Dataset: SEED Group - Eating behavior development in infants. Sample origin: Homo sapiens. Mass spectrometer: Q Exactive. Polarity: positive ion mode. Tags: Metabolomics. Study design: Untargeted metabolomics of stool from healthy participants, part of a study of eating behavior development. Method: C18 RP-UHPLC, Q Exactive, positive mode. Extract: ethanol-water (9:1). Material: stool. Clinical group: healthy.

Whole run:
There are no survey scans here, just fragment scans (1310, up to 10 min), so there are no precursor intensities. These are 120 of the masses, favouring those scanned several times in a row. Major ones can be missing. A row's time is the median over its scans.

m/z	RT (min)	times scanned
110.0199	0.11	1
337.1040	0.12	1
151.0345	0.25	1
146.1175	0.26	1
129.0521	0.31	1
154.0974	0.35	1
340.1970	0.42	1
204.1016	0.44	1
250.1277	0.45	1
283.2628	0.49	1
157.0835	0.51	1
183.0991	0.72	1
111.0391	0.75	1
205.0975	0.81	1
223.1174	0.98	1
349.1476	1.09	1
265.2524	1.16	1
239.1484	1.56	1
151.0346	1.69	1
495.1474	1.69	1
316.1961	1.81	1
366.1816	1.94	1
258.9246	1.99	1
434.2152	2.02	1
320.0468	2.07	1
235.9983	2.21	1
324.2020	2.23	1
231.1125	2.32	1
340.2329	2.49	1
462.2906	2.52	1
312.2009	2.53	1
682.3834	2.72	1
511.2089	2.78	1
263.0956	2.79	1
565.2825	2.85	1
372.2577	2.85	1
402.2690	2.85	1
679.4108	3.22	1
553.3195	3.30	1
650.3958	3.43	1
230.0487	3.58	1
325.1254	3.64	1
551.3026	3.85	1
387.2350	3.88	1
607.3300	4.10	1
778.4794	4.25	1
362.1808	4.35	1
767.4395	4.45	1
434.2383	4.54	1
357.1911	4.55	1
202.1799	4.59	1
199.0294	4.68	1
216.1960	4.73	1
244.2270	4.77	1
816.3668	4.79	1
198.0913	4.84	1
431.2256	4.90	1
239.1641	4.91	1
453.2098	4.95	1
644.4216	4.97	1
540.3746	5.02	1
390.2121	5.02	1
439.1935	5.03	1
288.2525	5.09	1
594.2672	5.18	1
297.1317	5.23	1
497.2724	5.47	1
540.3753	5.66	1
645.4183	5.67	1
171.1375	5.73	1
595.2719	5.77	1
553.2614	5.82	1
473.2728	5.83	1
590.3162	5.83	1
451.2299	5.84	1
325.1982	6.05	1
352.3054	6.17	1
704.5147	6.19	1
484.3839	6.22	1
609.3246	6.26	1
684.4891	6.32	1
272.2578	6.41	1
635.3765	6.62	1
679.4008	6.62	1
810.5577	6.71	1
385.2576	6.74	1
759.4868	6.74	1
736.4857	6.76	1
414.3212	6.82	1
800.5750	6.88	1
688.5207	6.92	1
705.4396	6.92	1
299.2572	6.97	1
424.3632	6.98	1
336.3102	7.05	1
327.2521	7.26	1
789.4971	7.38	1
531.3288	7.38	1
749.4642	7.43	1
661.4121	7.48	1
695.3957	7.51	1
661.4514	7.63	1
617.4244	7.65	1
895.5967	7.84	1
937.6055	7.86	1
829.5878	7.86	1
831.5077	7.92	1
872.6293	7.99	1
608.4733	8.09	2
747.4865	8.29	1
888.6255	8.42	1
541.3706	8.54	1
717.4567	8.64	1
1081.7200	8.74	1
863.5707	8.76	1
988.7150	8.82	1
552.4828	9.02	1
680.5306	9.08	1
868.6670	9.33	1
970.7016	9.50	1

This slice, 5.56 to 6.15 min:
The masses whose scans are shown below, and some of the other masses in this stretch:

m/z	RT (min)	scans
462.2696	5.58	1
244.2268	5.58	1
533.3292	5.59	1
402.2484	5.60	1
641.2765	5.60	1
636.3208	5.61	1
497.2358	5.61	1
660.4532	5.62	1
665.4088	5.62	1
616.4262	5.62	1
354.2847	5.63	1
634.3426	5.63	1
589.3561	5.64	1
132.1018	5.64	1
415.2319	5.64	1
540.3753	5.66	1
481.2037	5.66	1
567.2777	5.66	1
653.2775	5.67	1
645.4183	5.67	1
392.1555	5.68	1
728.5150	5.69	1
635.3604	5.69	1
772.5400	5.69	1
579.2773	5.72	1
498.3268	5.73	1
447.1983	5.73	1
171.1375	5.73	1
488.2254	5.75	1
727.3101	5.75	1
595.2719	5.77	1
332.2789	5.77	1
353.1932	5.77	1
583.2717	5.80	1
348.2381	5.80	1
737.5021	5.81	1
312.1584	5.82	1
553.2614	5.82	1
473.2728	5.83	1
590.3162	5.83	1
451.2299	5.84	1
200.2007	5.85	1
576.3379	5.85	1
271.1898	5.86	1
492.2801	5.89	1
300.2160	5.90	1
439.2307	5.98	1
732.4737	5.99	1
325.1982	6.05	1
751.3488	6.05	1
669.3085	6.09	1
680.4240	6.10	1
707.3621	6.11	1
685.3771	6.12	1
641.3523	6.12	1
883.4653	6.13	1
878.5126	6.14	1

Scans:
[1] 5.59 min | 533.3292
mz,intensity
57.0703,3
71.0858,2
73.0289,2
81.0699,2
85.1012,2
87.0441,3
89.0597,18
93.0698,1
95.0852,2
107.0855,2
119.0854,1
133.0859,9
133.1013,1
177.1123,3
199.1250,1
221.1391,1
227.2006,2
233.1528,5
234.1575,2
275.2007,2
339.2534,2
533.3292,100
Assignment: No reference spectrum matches. Formula candidates: C27H49O10+ 0.09. Low-mass fragments fit 119.0854 C9H11+, 107.0855 C8H11+, 95.0852 C7H11+, 93.0698 C7H9+, 89.0597 C4H9O2+, 87.0441 C4H7O2+, 85.1012 C6H13+, 81.0699 C6H9+, 73.0289 C3H5O2+, 71.0858 C5H11+, 57.0703 C4H9+. Often a marker: 89.0597 (polyethylene glycol unit); isomers are possible.

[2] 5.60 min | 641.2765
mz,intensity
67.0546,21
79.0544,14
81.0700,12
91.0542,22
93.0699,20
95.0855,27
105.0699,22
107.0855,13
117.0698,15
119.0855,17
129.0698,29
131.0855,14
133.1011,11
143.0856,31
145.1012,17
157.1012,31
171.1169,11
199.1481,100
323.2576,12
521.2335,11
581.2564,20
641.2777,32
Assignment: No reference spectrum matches. Formula candidates: C26H45N2O16+ 0.31; C31H45O14+ 0.10. Precursor loses C2H4O2 to 581.2564. Low-mass fragments fit 171.1169 C13H15+, 157.1012 C12H13+, 145.1012 C11H13+, 143.0856 C11H11+, 131.0855 C10H11+, 129.0698 C10H9+, 119.0855 C9H11+, 117.0698 C9H9+, 107.0855 C8H11+, 105.0699 C8H9+, 95.0855 C7H11+, 93.0699 C7H9+, 91.0542 C7H7+, 81.0700 C6H9+, 79.0544 C6H7+, 67.0546 C5H7+. Often a marker: 91.0542 (benzyl or tropylium); isomers are possible.

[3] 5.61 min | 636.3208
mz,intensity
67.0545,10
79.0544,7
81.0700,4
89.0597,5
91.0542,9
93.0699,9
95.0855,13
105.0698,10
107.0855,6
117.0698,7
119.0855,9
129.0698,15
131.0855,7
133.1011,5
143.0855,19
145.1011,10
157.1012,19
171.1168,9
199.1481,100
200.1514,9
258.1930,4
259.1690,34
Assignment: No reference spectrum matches. No confident formula. Low-mass fragments fit 171.1168 C13H15+, 157.1012 C12H13+, 145.1011 C11H13+, 143.0855 C11H11+, 131.0855 C10H11+, 129.0698 C10H9+, 119.0855 C9H11+, 117.0698 C9H9+, 107.0855 C8H11+, 105.0698 C8H9+, 95.0855 C7H11+, 93.0699 C7H9+, 91.0542 C7H7+, 79.0544 C6H7+, 67.0545 C5H7+.

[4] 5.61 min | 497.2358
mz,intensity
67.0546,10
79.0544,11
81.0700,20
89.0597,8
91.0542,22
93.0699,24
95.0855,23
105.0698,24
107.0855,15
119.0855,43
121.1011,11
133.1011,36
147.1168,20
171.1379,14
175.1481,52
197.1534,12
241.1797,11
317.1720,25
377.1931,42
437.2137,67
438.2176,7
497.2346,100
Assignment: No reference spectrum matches. No confident formula. Precursor loses C2H4O2 to 437.2137, C6H12O6 to 317.1720. Low-mass fragments fit 147.1168 C11H15+, 121.1011 C9H13+, 119.0855 C9H11+, 107.0855 C8H11+, 105.0698 C8H9+, 95.0855 C7H11+, 93.0699 C7H9+, 91.0542 C7H7+, 89.0597 C4H9O2+, 81.0700 C6H9+, 79.0544 C6H7+, 67.0546 C5H7+. Often a marker: 91.0542 (benzyl or tropylium); isomers are possible.

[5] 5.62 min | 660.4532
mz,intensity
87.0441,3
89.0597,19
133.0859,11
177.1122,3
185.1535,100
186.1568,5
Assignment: Likely CCCCCCCCC(=O)OCCOCCOCCOCCOCCOCCOCCOCCOCCOCCOCCO (C31H62O13, [M+NH4]+). (p = 0.72).
Candidates for C31H62O13 [M+NH4]+, with the chance of each: CCCCCCCCC(=O)OCCOCCOCCOCCOCCOCCOCCOCCOCCOCCOCCO: 72% | not listed: 28%
Peak formulas, by exact mass: 89.0597 = C4H9O2+ (piece *CCOCCO) | 185.1535 = C11H21O2+ (piece *CCOC(=O)CCCCCCCC)

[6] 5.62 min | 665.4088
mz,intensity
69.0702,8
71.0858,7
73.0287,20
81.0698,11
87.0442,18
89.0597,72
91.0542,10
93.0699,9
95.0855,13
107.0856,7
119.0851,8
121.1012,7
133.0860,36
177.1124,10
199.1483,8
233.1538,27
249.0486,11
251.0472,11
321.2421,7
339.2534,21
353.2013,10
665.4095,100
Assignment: Appears at about the same time as scan 5, and together they fit one molecule, C31H62O13, as [M+NH4]+ there and [M+Na]+ here. [M+Na]+ of C31H62O13; best candidate, uncertain: CCCCCCCCC(=O)OCCOCCOCCOCCOCCOCCOCCOCCOCCOCCOCCO. (p = 0.67). Class: Fatty Acyls. This ion alone may not settle the call.
Peak formulas, by exact mass: 69.0702 = C5H9+ | 71.0858 = C5H11+ | 73.0287 = C3H5O2+ | 81.0698 = C6H9+ | 87.0442 = C4H7O2+ | 89.0597 = C4H9O2+ | 91.0542 = C7H7+ | 93.0699 = C7H9+ | 95.0855 = C7H11+ | 107.0856 = C8H11+ | 119.0851 = C9H11+ | 121.1012 = C9H13+ | 177.1124 = C8H17O4+ | 199.1483 = C15H19+ | 233.1538 = C15H21O2+ | 321.2421 = C20H33O3+ | 339.2534 = C20H35O4+ | 665.4095 = precursor

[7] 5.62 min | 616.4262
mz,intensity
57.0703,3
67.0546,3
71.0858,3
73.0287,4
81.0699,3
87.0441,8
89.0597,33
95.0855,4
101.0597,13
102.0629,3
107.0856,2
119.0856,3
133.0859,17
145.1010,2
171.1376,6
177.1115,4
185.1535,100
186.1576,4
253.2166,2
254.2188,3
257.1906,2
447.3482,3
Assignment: [M+NH4]+ of C29H58O12; best candidate, uncertain: CCCCCCCCC(=O)OCCOCCOCCOCCOCCOCCOCCOCCOCCOCCO. (p = 0.62). Class: Fatty Acyls.
Candidates for C29H58O12 [M+NH4]+, with the chance of each: CCCCCCCCC(=O)OCCOCCOCCOCCOCCOCCOCCOCCOCCOCCO: 62% | not listed: 38%
Peak formulas, by exact mass: 73.0287 = C3H5O2+ | 87.0441 = C4H7O2+ | 89.0597 = C4H9O2+ | 95.0855 = C7H11+ | 101.0597 = C5H9O2+ | 171.1376 = C10H19O2+ | 177.1115 = C8H17O4+ | 185.1535 = C11H21O2+

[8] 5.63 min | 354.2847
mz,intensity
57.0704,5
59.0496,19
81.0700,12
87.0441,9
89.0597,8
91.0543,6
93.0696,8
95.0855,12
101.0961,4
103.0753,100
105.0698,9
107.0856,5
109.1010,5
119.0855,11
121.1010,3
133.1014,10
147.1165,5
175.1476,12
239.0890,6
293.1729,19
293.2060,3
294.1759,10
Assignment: Best ion formula, uncertain: C17H40NO6+. (p = 0.58).
Candidates for C17H36O6 [M+NH4]+, with the chance of each: 1,7-bis[2-(2-methoxyethoxy)ethoxy]heptane, COCCOCCOCCCCCCCOCCOCCOC: 19% | not listed: 81%
Peak formulas, by exact mass: 57.0704 = C4H9+ | 59.0496 = C3H7O+ | 81.0700 = C6H9+ | 87.0441 = C4H7O2+ | 89.0597 = C4H9O2+ | 91.0543 = C7H7+ | 93.0696 = C7H9+ | 95.0855 = C7H11+ | 101.0961 = C6H13O+ | 103.0753 = C5H11O2+ | 105.0698 = C8H9+ | 107.0856 = C8H11+ | 109.1010 = C8H13+ | 119.0855 = C9H11+ | 147.1165 = C11H15+ | 175.1476 = C13H19+

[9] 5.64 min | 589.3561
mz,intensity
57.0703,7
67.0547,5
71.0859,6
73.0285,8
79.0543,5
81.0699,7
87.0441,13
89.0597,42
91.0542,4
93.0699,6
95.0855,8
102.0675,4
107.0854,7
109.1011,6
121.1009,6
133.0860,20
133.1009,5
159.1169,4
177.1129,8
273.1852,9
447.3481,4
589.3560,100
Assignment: Ion C28H54NaO11+, likely [M+Na]+ of C28H54O11; structure open. This ion alone may not settle the call. (p = 0.88).
Peak formulas, by exact mass: 57.0703 = C4H9+ | 67.0547 = C5H7+ | 71.0859 = C5H11+ | 73.0285 = C3H5O2+ | 79.0543 = C6H7+ | 81.0699 = C6H9+ | 87.0441 = C4H7O2+ | 89.0597 = C4H9O2+ | 91.0542 = C7H7+ | 93.0699 = C7H9+ | 95.0855 = C7H11+ | 107.0854 = C8H11+ | 109.1011 = C8H13+ | 121.1009 = C9H13+ | 159.1169 = C12H15+ | 177.1129 = C8H17O4+ | 273.1852 = C18H25O2+ | 589.3560 = precursor

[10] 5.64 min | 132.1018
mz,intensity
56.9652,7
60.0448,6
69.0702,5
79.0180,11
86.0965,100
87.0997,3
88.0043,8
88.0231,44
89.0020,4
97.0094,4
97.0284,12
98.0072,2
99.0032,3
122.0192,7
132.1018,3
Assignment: Tentatively Leucine, CC(C)CC(N)C(=O)O or a related isomer (C6H13NO2, [M+H]+). (p = 0.50). Class: Carboxylic acids and derivatives.
Peak formulas, by exact mass: 60.0448 = C2H6NO+ (loss of C4H8O) | 69.0702 = C5H9+ (loss of CH5NO2) | 86.0965 = C5H12N+ (loss of CH2O2) | 132.1018 = precursor

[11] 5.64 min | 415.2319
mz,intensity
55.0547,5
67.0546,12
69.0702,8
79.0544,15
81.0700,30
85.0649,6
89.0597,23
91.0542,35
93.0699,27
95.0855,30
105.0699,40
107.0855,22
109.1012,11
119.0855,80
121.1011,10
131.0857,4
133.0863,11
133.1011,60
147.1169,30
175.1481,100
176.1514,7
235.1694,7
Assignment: Ion C21H35O8+, likely [M+H]+ of C21H34O8; structure open. (p = 0.87).
Candidates for C21H34O8 [M+H]+, with the chance of each: CC(=O)OC(C)C=CC1=C(C)CC(OC2OC(CO)C(O)C(O)C2O)CC1(C)C (in silico): 11% | not listed: 89%
Peak formulas, by exact mass: 55.0547 = C4H7+ | 67.0546 = C5H7+ | 69.0702 = C5H9+ | 79.0544 = C6H7+ | 81.0700 = C6H9+ | 85.0649 = C5H9O+ | 89.0597 = C4H9O2+ | 91.0542 = C7H7+ | 93.0699 = C7H9+ | 95.0855 = C7H11+ | 105.0699 = C8H9+ | 107.0855 = C8H11+ | 109.1012 = C8H13+ | 119.0855 = C9H11+ | 121.1011 = C9H13+ | 131.0857 = C10H11+ | 147.1169 = C11H15+ | 175.1481 = C13H19+ | 235.1694 = C15H23O2+

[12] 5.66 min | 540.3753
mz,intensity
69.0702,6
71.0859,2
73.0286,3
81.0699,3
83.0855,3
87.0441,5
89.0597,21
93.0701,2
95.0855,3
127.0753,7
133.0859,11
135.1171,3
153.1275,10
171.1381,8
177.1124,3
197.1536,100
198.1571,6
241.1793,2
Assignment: Ion C26H54NO10+, likely [M+NH4]+ of C26H50O10; structure open. A better scan would help confirm this. (p = 0.71).
Peak formulas, by exact mass: 69.0702 = C5H9+ | 87.0441 = C4H7O2+ | 89.0597 = C4H9O2+ | 127.0753 = C7H11O2+ | 153.1275 = C10H17O+ | 171.1381 = C10H19O2+ | 197.1536 = C12H21O2+

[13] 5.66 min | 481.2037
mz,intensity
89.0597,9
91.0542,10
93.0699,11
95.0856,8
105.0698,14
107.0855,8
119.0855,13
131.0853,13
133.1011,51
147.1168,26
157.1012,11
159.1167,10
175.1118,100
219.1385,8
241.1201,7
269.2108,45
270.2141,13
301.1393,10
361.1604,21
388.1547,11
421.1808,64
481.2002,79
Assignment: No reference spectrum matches. Formula candidates: C19H33N2O12+ 0.32; C22H34NaO10+ 0.15. Precursor loses C2H4O2 to 421.1808, C6H12O6 to 301.1393. Low-mass fragments fit 159.1167 C12H15+, 157.1012 C12H13+, 147.1168 C11H15+, 131.0853 C10H11+, 119.0855 C9H11+, 107.0855 C8H11+, 105.0698 C8H9+, 95.0856 C7H11+, 93.0699 C7H9+, 91.0542 C7H7+, 89.0597 C4H9O2+.

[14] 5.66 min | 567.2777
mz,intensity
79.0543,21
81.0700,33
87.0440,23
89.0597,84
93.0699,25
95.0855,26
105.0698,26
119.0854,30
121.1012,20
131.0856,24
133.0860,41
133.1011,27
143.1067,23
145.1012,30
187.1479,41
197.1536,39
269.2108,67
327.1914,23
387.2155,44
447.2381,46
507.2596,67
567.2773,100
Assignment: Ion C27H44NaO11+, likely [M+Na]+ of C27H44O11; structure open. This ion alone may not settle the call. (p = 0.75).
Peak formulas, by exact mass: 79.0543 = C6H7+ | 81.0700 = C6H9+ | 87.0440 = C4H7O2+ | 89.0597 = C4H9O2+ | 93.0699 = C7H9+ | 95.0855 = C7H11+ | 105.0698 = C8H9+ | 119.0854 = C9H11+ | 121.1012 = C9H13+ | 131.0856 = C10H11+ | 143.1067 = C8H15O2+ | 145.1012 = C11H13+ | 187.1479 = C14H19+ | 197.1536 = C12H21O2+ | 269.2108 = C16H29O3+ | 327.1914 = C19H28NaO3+ | 387.2155 = C21H32NaO5+ | 447.2381 = C25H35O7+ | 507.2596 = C27H39O9+ | 567.2773 = precursor

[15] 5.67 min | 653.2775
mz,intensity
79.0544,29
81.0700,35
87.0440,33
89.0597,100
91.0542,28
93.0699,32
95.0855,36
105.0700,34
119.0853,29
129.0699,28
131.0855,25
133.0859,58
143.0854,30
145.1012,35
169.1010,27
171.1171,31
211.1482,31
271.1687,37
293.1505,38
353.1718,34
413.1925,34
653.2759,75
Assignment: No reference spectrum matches. Formula candidates: C25H50O17P+ 0.16; C27H45N2O16+ 0.13. Low-mass fragments fit 171.1171 C13H15+, 169.1010 C13H13+, 145.1012 C11H13+, 143.0854 C11H11+, 131.0855 C10H11+, 129.0699 C10H9+, 119.0853 C9H11+, 105.0700 C8H9+, 95.0855 C7H11+, 93.0699 C7H9+, 91.0542 C7H7+, 89.0597 C4H9O2+, 87.0440 C4H7O2+, 81.0700 C6H9+, 79.0544 C6H7+. Often a marker: 91.0542 (benzyl or tropylium), 89.0597 (polyethylene glycol unit); isomers are possible.

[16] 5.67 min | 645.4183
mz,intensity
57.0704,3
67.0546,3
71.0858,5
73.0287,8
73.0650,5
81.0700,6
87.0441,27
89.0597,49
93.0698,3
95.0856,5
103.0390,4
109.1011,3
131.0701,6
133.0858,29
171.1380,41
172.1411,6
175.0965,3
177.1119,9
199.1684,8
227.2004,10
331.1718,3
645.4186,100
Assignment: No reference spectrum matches. Formula candidates: C34H61O11+ 0.18. Low-mass fragments fit 109.1011 C8H13+, 103.0390 C4H7O3+, 95.0856 C7H11+, 93.0698 C7H9+, 89.0597 C4H9O2+, 87.0441 C4H7O2+, 81.0700 C6H9+, 73.0650 C4H9O+, 73.0287 C3H5O2+, 71.0858 C5H11+, 67.0546 C5H7+, 57.0704 C4H9+. Often a marker: 89.0597 (polyethylene glycol unit); isomers are possible.

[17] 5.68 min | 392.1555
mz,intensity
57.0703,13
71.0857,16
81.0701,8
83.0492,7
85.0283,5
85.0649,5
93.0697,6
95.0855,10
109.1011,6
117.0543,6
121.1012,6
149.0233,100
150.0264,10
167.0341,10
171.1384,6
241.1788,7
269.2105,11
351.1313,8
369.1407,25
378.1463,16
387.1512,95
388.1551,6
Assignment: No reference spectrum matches. No confident formula. Low-mass fragments fit 171.1384 C10H19O2+, 121.1012 C9H13+, 117.0543 C5H9O3+, 109.1011 C8H13+, 95.0855 C7H11+, 93.0697 C7H9+, 81.0701 C6H9+, 71.0857 C5H11+, 57.0703 C4H9+.

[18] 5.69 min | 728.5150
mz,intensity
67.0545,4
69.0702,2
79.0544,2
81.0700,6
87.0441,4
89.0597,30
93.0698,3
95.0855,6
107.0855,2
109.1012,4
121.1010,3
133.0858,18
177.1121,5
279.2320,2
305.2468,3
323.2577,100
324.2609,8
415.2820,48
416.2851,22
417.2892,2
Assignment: Best ion formula, uncertain: C36H74NO13+. (p = 0.51).
Peak formulas, by exact mass: 67.0545 = C5H7+ | 81.0700 = C6H9+ | 87.0441 = C4H7O2+ | 89.0597 = C4H9O2+ | 95.0855 = C7H11+ | 177.1121 = C8H17O4+ | 323.2577 = C20H35O3+

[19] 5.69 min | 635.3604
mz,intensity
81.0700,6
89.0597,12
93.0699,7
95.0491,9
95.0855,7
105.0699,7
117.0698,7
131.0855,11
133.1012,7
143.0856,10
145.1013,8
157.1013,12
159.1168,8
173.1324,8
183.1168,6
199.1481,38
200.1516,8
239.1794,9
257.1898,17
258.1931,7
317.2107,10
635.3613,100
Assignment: Ion C29H56NaO13+, likely [M+Na]+ of C29H56O13; structure open. This ion alone may not settle the call. (p = 0.85).
Peak formulas, by exact mass: 81.0700 = C6H9+ | 89.0597 = C4H9O2+ | 93.0699 = C7H9+ | 95.0491 = C6H7O+ | 95.0855 = C7H11+ | 105.0699 = C8H9+ | 117.0698 = C9H9+ | 131.0855 = C10H11+ | 143.0856 = C11H11+ | 145.1013 = C11H13+ | 157.1013 = C12H13+ | 159.1168 = C12H15+ | 173.1324 = C13H17+ | 183.1168 = C14H15+ | 199.1481 = C15H19+ | 239.1794 = C18H23+ | 257.1898 = C18H25O+ | 317.2107 = C20H29O3+ | 635.3613 = precursor

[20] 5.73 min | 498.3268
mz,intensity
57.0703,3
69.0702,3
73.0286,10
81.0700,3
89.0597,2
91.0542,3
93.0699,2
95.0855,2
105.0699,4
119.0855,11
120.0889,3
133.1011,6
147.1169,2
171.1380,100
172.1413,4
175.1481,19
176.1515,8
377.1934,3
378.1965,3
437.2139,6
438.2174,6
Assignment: Ion C23H48NO10+, likely [M+NH4]+ of C23H44O10; structure open. (p = 0.99). Class: Carboxylic acids and derivatives.
Candidates for C23H44O10 [M+NH4]+, with the chance of each: CCCCCCCC(=O)OCCOCCOCCOCCOCCOCCOCC(=O)OC: 18% | CCCCCCCC(=O)OCCOCCOCCOCCOCCOCCOCCC(=O)O: 11% | CCCCC(CC)C(=O)OCCOCCOCCOCCOCCOCCOCCC(=O)O: 10% | not listed: 61%
Peak formulas, by exact mass: 73.0286 = C3H5O2+ | 105.0699 = C8H9+ | 119.0855 = C9H11+ | 171.1380 = C10H19O2+ | 175.1481 = C13H19+

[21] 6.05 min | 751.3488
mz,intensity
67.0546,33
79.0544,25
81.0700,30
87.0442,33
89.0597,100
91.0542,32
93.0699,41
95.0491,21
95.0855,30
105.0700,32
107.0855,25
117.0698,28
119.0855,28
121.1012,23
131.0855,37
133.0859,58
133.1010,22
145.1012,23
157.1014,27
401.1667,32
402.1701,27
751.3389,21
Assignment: Ion C33H55N2O17+; neutral C33H51NO17, RDBE 9; structure open.
Peak formulas, by exact mass: 67.0546 = C5H7+ | 79.0544 = C6H7+ | 81.0700 = C6H9+ | 87.0442 = C4H7O2+ | 89.0597 = C4H9O2+ | 91.0542 = C7H7+ | 93.0699 = C7H9+ | 95.0491 = C6H7O+ | 95.0855 = C7H11+ | 105.0700 = C8H9+ | 107.0855 = C8H11+ | 117.0698 = C9H9+ | 119.0855 = C9H11+ | 121.1012 = C9H13+ | 131.0855 = C10H11+ | 145.1012 = C11H13+ | 157.1014 = C12H13+ | 402.1701 = C25H24NO4+

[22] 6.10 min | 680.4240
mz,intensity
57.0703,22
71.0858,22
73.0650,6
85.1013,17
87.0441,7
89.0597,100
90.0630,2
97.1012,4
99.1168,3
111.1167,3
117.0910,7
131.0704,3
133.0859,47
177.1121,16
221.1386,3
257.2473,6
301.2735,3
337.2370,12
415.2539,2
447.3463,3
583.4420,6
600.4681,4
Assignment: Tentatively CCCCCCCCCCCCOCCOCCOCCOCCOCCOCCOCCOCCOCCOS(=O)(=O)O or a related isomer (C30H62O13S, [M+NH4]+). (p = 0.56).
Peak formulas, by exact mass: 57.0703 = C4H9+ | 71.0858 = C5H11+ | 73.0650 = C4H9O+ | 85.1013 = C6H13+ | 87.0441 = C4H7O2+ | 89.0597 = C4H9O2+ | 117.0910 = C6H13O2+ | 177.1121 = C8H17O4+ | 257.2473 = C16H33O2+ | 337.2370 = C20H33O4+ | 583.4420 = C30H63O10+ (loss of H3NO3S)

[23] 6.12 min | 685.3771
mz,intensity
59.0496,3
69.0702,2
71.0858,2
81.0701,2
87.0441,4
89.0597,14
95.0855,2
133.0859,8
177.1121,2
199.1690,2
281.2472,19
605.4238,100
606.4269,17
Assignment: Elutes with scan 22, and together they fit one molecule, C30H62O13S, as [M+NH4]+ there and [M+Na]+ here. That would make the ion C30H62NaO13S+.
Candidates for C30H62O13S [M+Na]+, with the chance of each: CCCCCCCCCCCCOCCOCCOCCOCCOCCOCCOCCOCCOCCOS(=O)(=O)O: 48% | not listed: 52%
Peak formulas, by exact mass: 89.0597 = C4H9O2+ | 281.2472 = C18H33O2+ | 605.4238 = C30H62NaO10+ (loss of SO3)

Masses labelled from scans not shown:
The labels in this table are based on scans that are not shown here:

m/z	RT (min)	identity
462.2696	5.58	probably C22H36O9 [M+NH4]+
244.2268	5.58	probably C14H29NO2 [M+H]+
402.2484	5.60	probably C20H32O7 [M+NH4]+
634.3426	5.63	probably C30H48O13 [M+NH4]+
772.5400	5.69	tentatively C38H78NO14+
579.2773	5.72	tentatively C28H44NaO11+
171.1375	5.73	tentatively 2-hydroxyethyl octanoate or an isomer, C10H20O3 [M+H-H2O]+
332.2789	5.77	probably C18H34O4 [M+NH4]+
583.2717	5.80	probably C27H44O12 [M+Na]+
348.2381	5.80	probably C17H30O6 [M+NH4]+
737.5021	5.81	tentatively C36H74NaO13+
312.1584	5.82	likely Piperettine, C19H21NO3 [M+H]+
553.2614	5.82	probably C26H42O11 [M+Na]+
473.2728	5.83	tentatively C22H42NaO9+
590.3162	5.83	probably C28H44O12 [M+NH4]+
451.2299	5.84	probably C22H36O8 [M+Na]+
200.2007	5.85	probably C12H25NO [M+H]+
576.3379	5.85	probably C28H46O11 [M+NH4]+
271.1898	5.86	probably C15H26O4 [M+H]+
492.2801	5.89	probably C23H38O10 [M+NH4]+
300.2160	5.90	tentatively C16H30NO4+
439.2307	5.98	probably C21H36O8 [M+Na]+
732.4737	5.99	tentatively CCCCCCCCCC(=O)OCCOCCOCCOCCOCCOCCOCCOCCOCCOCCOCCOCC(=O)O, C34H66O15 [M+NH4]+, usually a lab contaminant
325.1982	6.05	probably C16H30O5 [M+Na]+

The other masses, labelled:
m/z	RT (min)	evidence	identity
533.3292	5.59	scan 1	unknown
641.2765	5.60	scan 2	unknown
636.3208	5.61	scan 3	unknown
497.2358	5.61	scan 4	unknown
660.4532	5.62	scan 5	likely CCCCCCCCC(=O)OCCOCCOCCOCCOCCOCCOCCOCCOCCOCCOCCO, C31H62O13 [M+NH4]+, usually a lab contaminant
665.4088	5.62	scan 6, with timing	probably [M+Na]+ of the molecule that gives 660.4532 (C31H62O13), usually a lab contaminant
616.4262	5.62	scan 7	tentatively CCCCCCCCC(=O)OCCOCCOCCOCCOCCOCCOCCOCCOCCOCCO, C29H58O12 [M+NH4]+, usually a lab contaminant
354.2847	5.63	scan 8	tentatively C17H40NO6+
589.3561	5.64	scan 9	probably C28H54O11 [M+Na]+
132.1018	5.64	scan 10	tentatively Leucine or an isomer, C6H13NO2 [M+H]+
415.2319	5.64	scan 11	probably C21H34O8 [M+H]+
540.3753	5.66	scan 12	probably C26H50O10 [M+NH4]+
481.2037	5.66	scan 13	unknown
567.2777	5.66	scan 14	probably C27H44O11 [M+Na]+
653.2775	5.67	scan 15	unknown
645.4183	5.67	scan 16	unknown
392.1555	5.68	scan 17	unknown
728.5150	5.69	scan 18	tentatively C36H74NO13+
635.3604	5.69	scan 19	probably C29H56O13 [M+Na]+
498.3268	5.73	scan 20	probably C23H44O10 [M+NH4]+
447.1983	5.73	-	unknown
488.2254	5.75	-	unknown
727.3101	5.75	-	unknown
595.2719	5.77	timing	probably [M+Na]+ of the molecule that gives 590.3162 (C28H44O12)
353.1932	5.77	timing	probably [M+Na]+ of the molecule that gives 348.2381 (C17H30O6)
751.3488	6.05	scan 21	C33H55N2O17+
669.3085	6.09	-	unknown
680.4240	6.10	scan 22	tentatively CCCCCCCCCCCCOCCOCCOCCOCCOCCOCCOCCOCCOCCOS(=O)(=O)O or an isomer, C30H62O13S [M+NH4]+, usually a lab contaminant
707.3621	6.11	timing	probably [M+2Na-H]+ of the molecule that gives 680.4240 (C30H62O13S), usually a lab contaminant
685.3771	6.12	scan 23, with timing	probably [M+Na]+ of the molecule that gives 680.4240 (C30H62O13S), usually a lab contaminant
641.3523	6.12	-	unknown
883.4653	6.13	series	probably an ethoxylated polymer, one of a series 44.026 Da apart in neutral mass
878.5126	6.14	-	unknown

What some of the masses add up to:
- At 5.62 min, 2 masses probably come from one molecule, likely CCCCCCCCC(=O)OCCOCCOCCOCCOCCOCCOCCOCCOCCOCCOCCO (C31H62O13), usually a lab contaminant: 660.4532 [M+NH4]+ and 665.4088 [M+Na]+.
- At 5.80 min, 2 masses probably come from one molecule, C17H30O6: 348.2381 [M+NH4]+ and 353.1932 [M+Na]+.
- At 5.83 min, 2 masses probably come from one molecule, C28H44O12: 590.3162 [M+NH4]+ and 595.2719 [M+Na]+.
- At 6.10 min, 3 masses probably come from one molecule, tentatively CCCCCCCCCCCCOCCOCCOCCOCCOCCOCCOCCOCCOCCOS(=O)(=O)O or an isomer (C30H62O13S), usually a lab contaminant: 680.4240 [M+NH4]+, 685.3771 [M+Na]+ and 707.3621 [M+2Na-H]+.